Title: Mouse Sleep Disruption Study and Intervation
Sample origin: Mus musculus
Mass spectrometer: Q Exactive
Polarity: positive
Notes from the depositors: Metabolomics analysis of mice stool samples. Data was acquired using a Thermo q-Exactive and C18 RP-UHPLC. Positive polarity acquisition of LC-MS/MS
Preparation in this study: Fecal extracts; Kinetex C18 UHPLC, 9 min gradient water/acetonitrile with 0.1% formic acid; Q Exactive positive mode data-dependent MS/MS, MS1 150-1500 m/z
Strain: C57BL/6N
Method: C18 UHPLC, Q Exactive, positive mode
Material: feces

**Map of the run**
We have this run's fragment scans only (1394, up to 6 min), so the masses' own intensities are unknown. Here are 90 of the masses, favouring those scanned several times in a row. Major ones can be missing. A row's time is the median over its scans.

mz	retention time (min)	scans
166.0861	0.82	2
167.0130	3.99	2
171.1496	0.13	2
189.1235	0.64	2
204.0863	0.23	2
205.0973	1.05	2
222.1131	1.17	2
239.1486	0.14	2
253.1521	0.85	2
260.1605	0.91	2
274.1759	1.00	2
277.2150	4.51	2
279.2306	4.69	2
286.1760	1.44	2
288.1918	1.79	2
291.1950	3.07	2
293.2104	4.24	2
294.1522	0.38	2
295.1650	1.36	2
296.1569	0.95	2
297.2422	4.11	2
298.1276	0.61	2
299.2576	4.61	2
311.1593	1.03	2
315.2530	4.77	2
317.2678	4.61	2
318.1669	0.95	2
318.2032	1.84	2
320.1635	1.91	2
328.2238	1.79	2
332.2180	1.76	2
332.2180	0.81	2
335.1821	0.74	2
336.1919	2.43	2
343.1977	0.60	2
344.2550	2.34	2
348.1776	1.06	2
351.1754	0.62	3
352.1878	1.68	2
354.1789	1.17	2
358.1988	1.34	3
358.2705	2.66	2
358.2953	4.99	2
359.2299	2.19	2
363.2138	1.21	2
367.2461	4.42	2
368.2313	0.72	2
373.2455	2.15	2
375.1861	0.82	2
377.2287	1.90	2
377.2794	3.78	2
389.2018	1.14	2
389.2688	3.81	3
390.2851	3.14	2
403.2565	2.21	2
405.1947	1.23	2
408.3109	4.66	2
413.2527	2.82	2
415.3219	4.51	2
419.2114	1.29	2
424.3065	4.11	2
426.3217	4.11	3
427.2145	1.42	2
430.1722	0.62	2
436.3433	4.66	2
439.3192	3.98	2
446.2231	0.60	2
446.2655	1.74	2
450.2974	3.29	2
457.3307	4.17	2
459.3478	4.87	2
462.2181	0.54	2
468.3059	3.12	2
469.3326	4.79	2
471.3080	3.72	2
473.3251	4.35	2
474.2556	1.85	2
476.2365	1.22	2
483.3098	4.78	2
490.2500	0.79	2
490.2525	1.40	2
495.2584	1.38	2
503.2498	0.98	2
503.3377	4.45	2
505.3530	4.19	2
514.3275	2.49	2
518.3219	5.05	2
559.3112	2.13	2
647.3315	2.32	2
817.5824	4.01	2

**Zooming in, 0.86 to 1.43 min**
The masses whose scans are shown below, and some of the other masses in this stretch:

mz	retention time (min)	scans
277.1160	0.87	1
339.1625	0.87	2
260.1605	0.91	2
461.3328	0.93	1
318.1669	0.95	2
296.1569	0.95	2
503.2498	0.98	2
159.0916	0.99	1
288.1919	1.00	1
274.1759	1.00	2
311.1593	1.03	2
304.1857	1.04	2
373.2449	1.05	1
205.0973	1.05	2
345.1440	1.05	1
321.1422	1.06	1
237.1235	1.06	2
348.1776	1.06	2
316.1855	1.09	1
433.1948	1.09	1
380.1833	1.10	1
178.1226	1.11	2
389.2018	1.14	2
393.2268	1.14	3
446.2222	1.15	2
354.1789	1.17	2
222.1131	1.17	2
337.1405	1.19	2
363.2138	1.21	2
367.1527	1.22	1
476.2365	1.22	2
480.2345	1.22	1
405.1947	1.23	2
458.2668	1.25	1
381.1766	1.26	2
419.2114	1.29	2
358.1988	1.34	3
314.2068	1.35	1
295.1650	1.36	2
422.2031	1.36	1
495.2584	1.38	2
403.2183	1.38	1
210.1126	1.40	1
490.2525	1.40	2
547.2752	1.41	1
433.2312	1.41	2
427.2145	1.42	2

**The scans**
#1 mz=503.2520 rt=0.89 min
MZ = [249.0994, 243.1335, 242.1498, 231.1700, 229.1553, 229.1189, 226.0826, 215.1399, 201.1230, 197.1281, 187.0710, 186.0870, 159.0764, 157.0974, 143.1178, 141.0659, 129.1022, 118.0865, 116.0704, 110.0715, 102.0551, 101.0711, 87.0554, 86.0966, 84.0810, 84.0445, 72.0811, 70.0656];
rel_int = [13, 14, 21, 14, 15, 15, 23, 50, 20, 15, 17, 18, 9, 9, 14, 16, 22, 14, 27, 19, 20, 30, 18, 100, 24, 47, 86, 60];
Small ions: 159.0764 C6H11N2O3+, 157.0974 C7H13N2O2+, 141.0659 C6H9N2O2+, 118.0865 C5H12NO2+, 116.0704 C5H10NO2+, 102.0551 C4H8NO2+, 101.0711 C4H9N2O+, 87.0554 C3H7N2O+, 86.0966 C5H12N+, 84.0810 C5H10N+, 84.0445 C4H6NO+, 72.0811 C4H10N+, 70.0656 C4H8N+. Possible markers: 86.0966 (leucine or isoleucine immonium), 84.0810 (lysine or pipecolate immonium), 84.0445 (glutamate or glutamine fragment).

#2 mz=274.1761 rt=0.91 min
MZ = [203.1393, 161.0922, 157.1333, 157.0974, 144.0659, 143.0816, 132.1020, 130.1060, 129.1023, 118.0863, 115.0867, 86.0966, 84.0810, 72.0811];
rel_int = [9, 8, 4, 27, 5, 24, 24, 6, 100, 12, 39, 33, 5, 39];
Likely formula C12H23N3O4 ([M+H]+, ion C12H24N3O4+). A better scan would help confirm this.
Assigned peaks:
  203.1393 C9H19N2O3+ (C3H5NO lost)
  161.0922 C6H13N2O3+
  157.1333 C8H17N2O+
  157.0974 C7H13N2O2+
  144.0659 C6H10NO3+
  143.0816 C6H11N2O2+
  132.1020 C6H14NO2+
  118.0863 C5H12NO2+
  115.0867 C5H11N2O+
  86.0966 C5H12N+
  84.0810 C5H10N+
  72.0811 C4H10N+

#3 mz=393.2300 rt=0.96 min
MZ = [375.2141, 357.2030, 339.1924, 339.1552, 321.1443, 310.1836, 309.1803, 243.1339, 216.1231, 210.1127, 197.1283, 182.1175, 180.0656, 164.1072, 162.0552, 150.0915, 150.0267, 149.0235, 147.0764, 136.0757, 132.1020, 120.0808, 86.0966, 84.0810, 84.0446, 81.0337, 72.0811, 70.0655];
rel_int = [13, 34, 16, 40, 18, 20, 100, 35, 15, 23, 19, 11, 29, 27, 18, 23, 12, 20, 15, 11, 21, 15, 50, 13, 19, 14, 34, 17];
Small ions: 164.1072 C10H14NO+, 150.0915 C9H12NO+, 147.0764 C5H11N2O3+, 86.0966 C5H12N+, 84.0810 C5H10N+, 84.0446 C4H6NO+, 81.0337 C5H5O+, 72.0811 C4H10N+, 70.0655 C4H8N+. Possible markers: 86.0966 (leucine or isoleucine immonium), 84.0446 (glutamate or glutamine fragment), 70.0655 (proline immonium).

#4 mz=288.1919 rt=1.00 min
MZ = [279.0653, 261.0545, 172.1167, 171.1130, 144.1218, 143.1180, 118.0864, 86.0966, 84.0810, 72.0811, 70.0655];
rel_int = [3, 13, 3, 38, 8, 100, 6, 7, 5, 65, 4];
[M+H]+ of C13H25N3O4; a weak lead is Ala-Val-Val, CC(N)C(=O)NC(C(=O)NC(C(=O)O)C(C)C)C(C)C or something close to it.
Assigned peaks:
  171.1130 C8H15N2O2+
  143.1180 C7H15N2O+
  118.0864 C5H12NO2+
  86.0966 C5H12N+
  84.0810 C5H10N+
  72.0811 C4H10N+

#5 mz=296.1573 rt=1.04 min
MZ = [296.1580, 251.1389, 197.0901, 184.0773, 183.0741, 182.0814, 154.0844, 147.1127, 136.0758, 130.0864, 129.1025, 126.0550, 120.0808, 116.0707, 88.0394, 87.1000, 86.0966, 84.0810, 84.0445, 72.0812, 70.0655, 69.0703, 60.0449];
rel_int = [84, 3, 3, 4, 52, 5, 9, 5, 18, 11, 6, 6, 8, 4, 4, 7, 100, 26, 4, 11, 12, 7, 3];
Appears at about the same time as scan 2, and together they fit one molecule, C12H23N3O4, as [M+H]+ there and [M+Na]+ here. The ion is then C12H23N3NaO4+.
Assigned peaks:
  296.1580 C12H23N3NaO4+ precursor
  183.0741 C6H12N2NaO3+
  182.0814 C9H12NO3+
  154.0844 C6H13NNaO2+
  147.1127 C6H15N2O2+
  136.0758 C8H10NO+
  130.0864 C6H12NO2+
  126.0550 C6H8NO2+
  116.0707 C5H10NO2+
  88.0394 C3H6NO2+
  86.0966 C5H12N+
  84.0810 C5H10N+
  84.0445 C4H6NO+
  72.0812 C4H10N+
  70.0655 C4H8N+
  69.0703 C5H9+

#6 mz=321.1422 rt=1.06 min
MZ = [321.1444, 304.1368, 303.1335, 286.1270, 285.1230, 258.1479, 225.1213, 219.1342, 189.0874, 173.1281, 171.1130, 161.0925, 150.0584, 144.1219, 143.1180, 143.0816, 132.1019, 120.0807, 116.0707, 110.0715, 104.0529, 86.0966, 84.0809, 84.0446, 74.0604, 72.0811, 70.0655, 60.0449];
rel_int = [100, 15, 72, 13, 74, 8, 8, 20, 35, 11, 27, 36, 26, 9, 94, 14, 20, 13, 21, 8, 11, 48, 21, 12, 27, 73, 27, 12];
The ion is C14H22N2NaO5+. This ion alone may not settle the call.
Assigned peaks:
  321.1444 C14H22N2NaO5+ precursor
  303.1335 C14H20N2NaO4+ (H2O lost)
  225.1213 C9H18N2NaO3+ (C5H4O2 lost)
  219.1342 C9H19N2O4+
  189.0874 C7H13N2O4+
  173.1281 C8H17N2O2+
  171.1130 C8H15N2O2+
  161.0925 C6H13N2O3+
  143.1180 C7H15N2O+
  143.0816 C6H11N2O2+
  132.1019 C6H14NO2+
  116.0707 C5H10NO2+
  86.0966 C5H12N+
  84.0809 C5H10N+
  84.0446 C4H6NO+
  74.0604 C3H8NO+
  72.0811 C4H10N+
  70.0655 C4H8N+
  60.0449 C2H6NO+

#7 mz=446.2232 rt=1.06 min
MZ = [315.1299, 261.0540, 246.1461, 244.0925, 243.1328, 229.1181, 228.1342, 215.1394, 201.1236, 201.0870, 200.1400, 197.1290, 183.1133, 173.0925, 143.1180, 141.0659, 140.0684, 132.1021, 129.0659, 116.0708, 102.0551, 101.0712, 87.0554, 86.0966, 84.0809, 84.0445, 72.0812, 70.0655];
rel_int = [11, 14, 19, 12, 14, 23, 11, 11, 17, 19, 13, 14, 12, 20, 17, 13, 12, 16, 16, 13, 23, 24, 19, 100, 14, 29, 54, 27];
Small ions: 173.0925 C7H13N2O3+, 141.0659 C6H9N2O2+, 132.1021 C6H14NO2+, 129.0659 C5H9N2O2+, 116.0708 C5H10NO2+, 102.0551 C4H8NO2+, 101.0712 C4H9N2O+, 87.0554 C3H7N2O+, 86.0966 C5H12N+, 84.0809 C5H10N+, 84.0445 C4H6NO+, 72.0812 C4H10N+, 70.0655 C4H8N+. Possible markers: 86.0966 (leucine or isoleucine immonium), 84.0445 (glutamate or glutamine fragment), 70.0655 (proline immonium).

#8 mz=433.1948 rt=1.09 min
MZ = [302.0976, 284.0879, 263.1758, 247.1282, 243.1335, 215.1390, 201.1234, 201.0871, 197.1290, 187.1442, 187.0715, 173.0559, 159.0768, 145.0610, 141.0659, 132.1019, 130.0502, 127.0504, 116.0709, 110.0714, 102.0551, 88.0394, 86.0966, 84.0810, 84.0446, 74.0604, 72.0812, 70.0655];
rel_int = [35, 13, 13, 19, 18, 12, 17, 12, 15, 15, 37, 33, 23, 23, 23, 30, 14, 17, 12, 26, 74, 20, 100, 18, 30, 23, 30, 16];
Likely formula C17H28N4O9 ([M+H]+, ion C17H29N4O9+). Likely class: Polypeptides.
Assigned peaks:
  302.0976 C11H16N3O7+
  284.0879 C11H14N3O6+
  263.1758 C15H23N2O2+
  247.1282 C10H19N2O5+
  243.1335 C11H19N2O4+
  215.1390 C10H19N2O3+
  201.1234 C9H17N2O3+
  201.0871 C8H13N2O4+
  197.1290 C10H17N2O2+
  187.1442 C9H19N2O2+
  187.0715 C7H11N2O4+
  173.0559 C6H9N2O4+
  159.0768 C6H11N2O3+
  145.0610 C5H9N2O3+
  141.0659 C6H9N2O2+
  132.1019 C6H14NO2+
  130.0502 C5H8NO3+
  127.0504 C5H7N2O2+
  116.0709 C5H10NO2+
  110.0714 C5H8N3+
  102.0551 C4H8NO2+
  88.0394 C3H6NO2+
  86.0966 C5H12N+
  84.0810 C5H10N+
  84.0446 C4H6NO+
  74.0604 C3H8NO+
  72.0812 C4H10N+
  70.0655 C4H8N+

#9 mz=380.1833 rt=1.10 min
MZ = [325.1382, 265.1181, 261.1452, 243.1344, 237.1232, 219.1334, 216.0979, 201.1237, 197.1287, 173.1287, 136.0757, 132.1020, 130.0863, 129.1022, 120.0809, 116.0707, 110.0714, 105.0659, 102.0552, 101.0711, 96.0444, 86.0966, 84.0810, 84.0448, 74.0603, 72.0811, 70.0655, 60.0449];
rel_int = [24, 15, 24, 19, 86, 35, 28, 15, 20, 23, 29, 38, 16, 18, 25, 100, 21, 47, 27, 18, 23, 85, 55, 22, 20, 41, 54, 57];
Likely formula C18H25N3O6 ([M+H]+, ion C18H26N3O6+). A better scan would help confirm this.
Assigned peaks:
  325.1382 C15H21N2O6+ (C3H5N lost)
  265.1181 C13H17N2O4+
  261.1452 C11H21N2O5+
  243.1344 C11H19N2O4+
  237.1232 C12H17N2O3+
  219.1334 C9H19N2O4+
  216.0979 C8H14N3O4+
  201.1237 C9H17N2O3+
  197.1287 C10H17N2O2+
  173.1287 C8H17N2O2+
  136.0757 C8H10NO+
  132.1020 C6H14NO2+
  130.0863 C6H12NO2+
  116.0707 C5H10NO2+
  110.0714 C5H8N3+
  105.0659 C3H9N2O2+
  102.0552 C4H8NO2+
  101.0711 C4H9N2O+
  96.0444 C5H6NO+
  86.0966 C5H12N+
  84.0810 C5H10N+
  84.0448 C4H6NO+
  74.0603 C3H8NO+
  72.0811 C4H10N+
  70.0655 C4H8N+
  60.0449 C2H6NO+

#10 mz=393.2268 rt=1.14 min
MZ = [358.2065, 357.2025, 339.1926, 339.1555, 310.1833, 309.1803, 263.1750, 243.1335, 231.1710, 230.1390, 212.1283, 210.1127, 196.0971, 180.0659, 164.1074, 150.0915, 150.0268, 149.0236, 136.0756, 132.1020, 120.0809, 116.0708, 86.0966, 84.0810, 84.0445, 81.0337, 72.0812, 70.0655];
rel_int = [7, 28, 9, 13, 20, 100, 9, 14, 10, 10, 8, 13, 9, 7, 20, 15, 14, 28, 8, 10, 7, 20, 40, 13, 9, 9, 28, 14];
Small ions: 164.1074 C10H14NO+, 150.0915 C9H12NO+, 116.0708 C5H10NO2+, 86.0966 C5H12N+, 84.0810 C5H10N+, 84.0445 C4H6NO+, 81.0337 C5H5O+, 72.0812 C4H10N+, 70.0655 C4H8N+. Possible markers: 86.0966 (leucine or isoleucine immonium).

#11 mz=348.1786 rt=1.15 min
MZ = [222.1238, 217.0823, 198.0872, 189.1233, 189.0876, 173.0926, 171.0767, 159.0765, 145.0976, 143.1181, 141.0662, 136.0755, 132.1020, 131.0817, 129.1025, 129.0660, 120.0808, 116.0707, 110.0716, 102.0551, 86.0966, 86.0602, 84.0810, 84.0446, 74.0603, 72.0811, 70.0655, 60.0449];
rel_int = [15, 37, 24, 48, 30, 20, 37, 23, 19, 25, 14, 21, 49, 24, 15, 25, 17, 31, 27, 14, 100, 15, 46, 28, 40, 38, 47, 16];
Ion formula probably C14H26N3O7+. A better scan would help confirm this.
Assigned peaks:
  222.1238 C11H16N3O2+
  217.0823 C8H13N2O5+
  198.0872 C8H12N3O3+
  189.1233 C8H17N2O3+
  189.0876 C7H13N2O4+
  173.0926 C7H13N2O3+
  171.0767 C7H11N2O3+
  159.0765 C6H11N2O3+
  145.0976 C6H13N2O2+
  143.1181 C7H15N2O+
  141.0662 C6H9N2O2+
  136.0755 C8H10NO+
  132.1020 C6H14NO2+
  131.0817 C5H11N2O2+
  129.0660 C5H9N2O2+
  116.0707 C5H10NO2+
  110.0716 C5H8N3+
  102.0551 C4H8NO2+
  86.0966 C5H12N+
  86.0602 C4H8NO+
  84.0810 C5H10N+
  84.0446 C4H6NO+
  74.0603 C3H8NO+
  72.0811 C4H10N+
  70.0655 C4H8N+
  60.0449 C2H6NO+

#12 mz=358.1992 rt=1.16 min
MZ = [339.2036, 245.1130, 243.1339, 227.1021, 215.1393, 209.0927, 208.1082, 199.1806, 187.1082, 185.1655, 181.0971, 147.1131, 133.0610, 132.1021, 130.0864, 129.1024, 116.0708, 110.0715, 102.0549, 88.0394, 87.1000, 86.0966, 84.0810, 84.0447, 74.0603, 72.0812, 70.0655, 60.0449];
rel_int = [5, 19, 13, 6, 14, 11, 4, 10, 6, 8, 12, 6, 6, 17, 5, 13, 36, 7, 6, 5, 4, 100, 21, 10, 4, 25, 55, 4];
Likely formula C16H27N3O6 ([M+H]+, ion C16H28N3O6+). A better scan would help confirm this.
Assigned peaks:
  245.1130 C10H17N2O5+
  243.1339 C11H19N2O4+
  227.1021 C10H15N2O4+
  215.1393 C10H19N2O3+
  209.0927 C10H13N2O3+
  199.1806 C11H23N2O+
  187.1082 C8H15N2O3+
  185.1655 C10H21N2O+
  181.0971 C9H13N2O2+
  147.1131 C6H15N2O2+
  133.0610 C4H9N2O3+
  132.1021 C6H14NO2+
  130.0864 C6H12NO2+
  116.0708 C5H10NO2+
  110.0715 C5H8N3+
  102.0549 C4H8NO2+
  88.0394 C3H6NO2+
  86.0966 C5H12N+
  84.0810 C5H10N+
  84.0447 C4H6NO+
  74.0603 C3H8NO+
  72.0812 C4H10N+
  70.0655 C4H8N+
Chance of each structure for C16H27N3O6 [M+H]+:
  Glu-Pro-Ile, CCC(C)C(NC(=O)C1CCCN1C(=O)C(N)CCC(=O)O)C(=O)O: 0.11
  Glu-Pro-Leu, CC(C)CC(NC(=O)C1CCCN1C(=O)C(N)CCC(=O)O)C(=O)O: 0.06
  Glu-Ile-Pro, CCC(C)C(NC(=O)C(N)CCC(=O)O)C(=O)N1CCCC1C(=O)O: 0.04
  not listed: 0.79

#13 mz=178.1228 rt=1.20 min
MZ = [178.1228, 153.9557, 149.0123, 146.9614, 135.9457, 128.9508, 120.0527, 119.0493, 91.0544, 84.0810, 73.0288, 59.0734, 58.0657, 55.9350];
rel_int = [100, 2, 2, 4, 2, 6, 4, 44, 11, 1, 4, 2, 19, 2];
Likely trimethyl(phenacyl)azanium, C[N+](C)(C)CC(=O)c1ccccc1 (C11H16NO, [M]+).
Assigned peaks:
  178.1228 C11H16NO+ precursor
  119.0493 C8H7O+ (piece *CC(=O)c1ccccc1)
  91.0544 C7H7+ (C4H9NO lost)
  58.0657 C3H8N+ dimethyliminium
Chance of each structure for C11H16NO [M]+:
  trimethyl(phenacyl)azanium, C[N+](C)(C)CC(=O)c1ccccc1: 0.77
  not listed: 0.23

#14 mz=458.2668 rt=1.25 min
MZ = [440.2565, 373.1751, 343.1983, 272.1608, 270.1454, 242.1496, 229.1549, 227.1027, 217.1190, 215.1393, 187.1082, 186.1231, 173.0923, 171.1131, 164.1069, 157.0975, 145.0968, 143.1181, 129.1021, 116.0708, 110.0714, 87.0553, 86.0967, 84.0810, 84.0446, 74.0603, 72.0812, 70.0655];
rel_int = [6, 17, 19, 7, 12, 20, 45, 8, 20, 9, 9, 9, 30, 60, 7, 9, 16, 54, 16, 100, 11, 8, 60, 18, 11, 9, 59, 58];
Small ions: 173.0923 C7H13N2O3+, 171.1131 C8H15N2O2+, 157.0975 C7H13N2O2+, 145.0968 C6H13N2O2+, 143.1181 C7H15N2O+, 116.0708 C5H10NO2+, 110.0714 C5H8N3+, 87.0553 C3H7N2O+, 86.0967 C5H12N+, 84.0810 C5H10N+, 84.0446 C4H6NO+, 74.0603 C3H8NO+, 72.0812 C4H10N+, 70.0655 C4H8N+. Possible markers: 86.0967 (leucine or isoleucine immonium), 84.0810 (lysine or pipecolate immonium), 70.0655 (proline immonium). Candidate ion formulas, none certain: C25H36N3O5+, score 0.16.

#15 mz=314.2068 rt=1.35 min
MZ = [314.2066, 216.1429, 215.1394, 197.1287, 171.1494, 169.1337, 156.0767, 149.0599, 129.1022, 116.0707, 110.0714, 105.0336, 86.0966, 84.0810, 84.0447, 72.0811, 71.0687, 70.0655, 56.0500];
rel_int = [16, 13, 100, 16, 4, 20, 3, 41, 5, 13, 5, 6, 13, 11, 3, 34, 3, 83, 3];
Likely formula C15H27N3O4 ([M+H]+, ion C15H28N3O4+).
Assigned peaks:
  314.2066 C15H28N3O4+ precursor
  215.1394 C10H19N2O3+ (C5H9NO lost)
  197.1287 C10H17N2O2+
  169.1337 C9H17N2O+
  149.0599 C9H9O2+
  116.0707 C5H10NO2+
  110.0714 C5H8N3+
  105.0336 C7H5O+
  86.0966 C5H12N+
  84.0810 C5H10N+
  72.0811 C4H10N+
  70.0655 C4H8N+
Chance of each structure for C15H27N3O4 [M+H]+:
  Val-Val-Pro, CC(C)C(N)C(=O)NC(C(=O)N1CCCC1C(=O)O)C(C)C: 0.19
  Val-Pro-Val, CC(C)C(N)C(=O)N1CCCC1C(=O)NC(C(=O)O)C(C)C: 0.14
  Pro-Val-Val, CC(C)C(NC(=O)C(NC(=O)C1CCCN1)C(C)C)C(=O)O: 0.05
  not listed: 0.62

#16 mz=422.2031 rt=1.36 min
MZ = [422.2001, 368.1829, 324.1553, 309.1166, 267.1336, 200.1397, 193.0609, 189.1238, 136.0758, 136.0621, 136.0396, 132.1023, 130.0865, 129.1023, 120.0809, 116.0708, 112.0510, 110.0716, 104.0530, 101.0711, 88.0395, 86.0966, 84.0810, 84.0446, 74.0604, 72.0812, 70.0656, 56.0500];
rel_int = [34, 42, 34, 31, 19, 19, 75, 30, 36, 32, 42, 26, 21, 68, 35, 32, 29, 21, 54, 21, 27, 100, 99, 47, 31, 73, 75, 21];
Small ions: 132.1023 C6H14NO2+, 130.0865 C6H12NO2+, 116.0708 C5H10NO2+, 101.0711 C4H9N2O+, 88.0395 C3H6NO2+, 86.0966 C5H12N+, 84.0810 C5H10N+, 84.0446 C4H6NO+, 74.0604 C3H8NO+, 72.0812 C4H10N+, 70.0656 C4H8N+, 56.0500 C3H6N+. Possible markers: 86.0966 (leucine or isoleucine immonium), 84.0810 (lysine or pipecolate immonium), 84.0446 (glutamate or glutamine fragment). Candidate ion formulas, none certain: C19H28N5O6+, score 0.19.

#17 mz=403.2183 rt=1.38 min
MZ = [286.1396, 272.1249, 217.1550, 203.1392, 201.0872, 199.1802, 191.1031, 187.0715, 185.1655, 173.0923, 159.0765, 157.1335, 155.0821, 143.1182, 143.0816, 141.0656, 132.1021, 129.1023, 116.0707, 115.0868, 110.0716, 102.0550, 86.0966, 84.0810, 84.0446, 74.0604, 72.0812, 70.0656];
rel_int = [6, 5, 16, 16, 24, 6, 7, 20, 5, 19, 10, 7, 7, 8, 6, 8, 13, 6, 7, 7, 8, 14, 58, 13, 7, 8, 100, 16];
Likely formula C17H30N4O7 ([M+H]+, ion C17H31N4O7+).
Assigned peaks:
  286.1396 C12H20N3O5+
  272.1249 C11H18N3O5+
  217.1550 C10H21N2O3+
  203.1392 C9H19N2O3+
  201.0872 C8H13N2O4+
  199.1802 C11H23N2O+
  191.1031 C7H15N2O4+
  187.0715 C7H11N2O4+
  185.1655 C10H21N2O+
  173.0923 C7H13N2O3+
  159.0765 C6H11N2O3+
  157.1335 C8H17N2O+
  155.0821 C7H11N2O2+
  143.1182 C7H15N2O+
  143.0816 C6H11N2O2+
  141.0656 C6H9N2O2+
  132.1021 C6H14NO2+
  116.0707 C5H10NO2+
  115.0868 C5H11N2O+
  110.0716 C5H8N3+
  102.0550 C4H8NO2+
  86.0966 C5H12N+
  84.0810 C5H10N+
  84.0446 C4H6NO+
  74.0604 C3H8NO+
  72.0812 C4H10N+
  70.0656 C4H8N+

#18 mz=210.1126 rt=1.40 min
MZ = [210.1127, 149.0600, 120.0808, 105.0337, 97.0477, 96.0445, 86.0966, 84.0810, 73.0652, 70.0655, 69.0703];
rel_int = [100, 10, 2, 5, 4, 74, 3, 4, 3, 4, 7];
The ion is C11H16NO3+.
Assigned peaks:
  210.1127 C11H16NO3+ precursor
  149.0600 C9H9O2+ (C2H7NO lost)
  105.0337 C7H5O+
  96.0445 C5H6NO+
  86.0966 C5H12N+
  84.0810 C5H10N+
  73.0652 C4H9O+
  70.0655 C4H8N+
  69.0703 C5H9+

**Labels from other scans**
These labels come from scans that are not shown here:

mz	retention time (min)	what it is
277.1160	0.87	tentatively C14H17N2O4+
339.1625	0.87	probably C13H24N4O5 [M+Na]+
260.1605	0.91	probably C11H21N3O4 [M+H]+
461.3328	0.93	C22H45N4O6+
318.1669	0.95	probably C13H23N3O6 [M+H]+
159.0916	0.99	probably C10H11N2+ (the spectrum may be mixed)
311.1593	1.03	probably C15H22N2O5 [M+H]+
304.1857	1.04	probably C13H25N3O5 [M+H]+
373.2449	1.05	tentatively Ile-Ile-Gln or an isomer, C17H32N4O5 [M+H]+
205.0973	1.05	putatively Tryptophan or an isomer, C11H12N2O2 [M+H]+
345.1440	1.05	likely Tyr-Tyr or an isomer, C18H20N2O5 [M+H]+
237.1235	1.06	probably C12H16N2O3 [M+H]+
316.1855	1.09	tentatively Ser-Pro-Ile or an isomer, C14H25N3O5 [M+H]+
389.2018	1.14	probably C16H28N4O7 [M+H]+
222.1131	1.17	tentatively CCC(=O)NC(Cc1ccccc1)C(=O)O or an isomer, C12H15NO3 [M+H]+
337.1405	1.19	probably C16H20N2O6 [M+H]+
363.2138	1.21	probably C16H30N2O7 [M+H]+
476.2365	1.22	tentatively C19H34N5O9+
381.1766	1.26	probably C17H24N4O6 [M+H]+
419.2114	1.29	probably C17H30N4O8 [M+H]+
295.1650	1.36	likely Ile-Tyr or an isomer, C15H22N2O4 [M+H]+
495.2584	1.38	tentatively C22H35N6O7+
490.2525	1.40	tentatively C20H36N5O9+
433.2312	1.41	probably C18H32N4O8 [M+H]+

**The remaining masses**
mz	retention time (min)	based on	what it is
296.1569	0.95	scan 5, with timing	probably [M+Na]+ of the molecule that gives 274.1759 (C12H23N3O4)
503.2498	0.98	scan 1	unknown
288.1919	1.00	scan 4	tentatively Ala-Val-Val or an isomer, C13H25N3O4 [M+H]+
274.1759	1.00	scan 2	probably C12H23N3O4 [M+H]+
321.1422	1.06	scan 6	probably C14H22N2NaO5+
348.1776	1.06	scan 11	tentatively C14H26N3O7+
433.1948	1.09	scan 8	probably C17H28N4O9 [M+H]+
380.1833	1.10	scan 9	probably C18H25N3O6 [M+H]+
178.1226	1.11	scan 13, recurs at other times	likely trimethyl(phenacyl)azanium, C11H16NO [M]+ (perhaps background, or a peak's tail)
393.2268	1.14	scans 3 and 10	unknown
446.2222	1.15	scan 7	unknown
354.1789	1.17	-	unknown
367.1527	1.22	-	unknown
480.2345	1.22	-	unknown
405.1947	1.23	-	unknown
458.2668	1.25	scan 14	unknown
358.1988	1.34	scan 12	probably C16H27N3O6 [M+H]+
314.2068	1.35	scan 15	probably C15H27N3O4 [M+H]+
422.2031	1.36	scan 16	unknown
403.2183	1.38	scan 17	probably C17H30N4O7 [M+H]+
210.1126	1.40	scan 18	C11H16NO3+
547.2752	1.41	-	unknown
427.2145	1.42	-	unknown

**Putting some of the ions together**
- At 1.00 min, 2 masses probably come from one molecule, C12H23N3O4: 274.1759 [M+H]+ and 296.1569 [M+Na]+.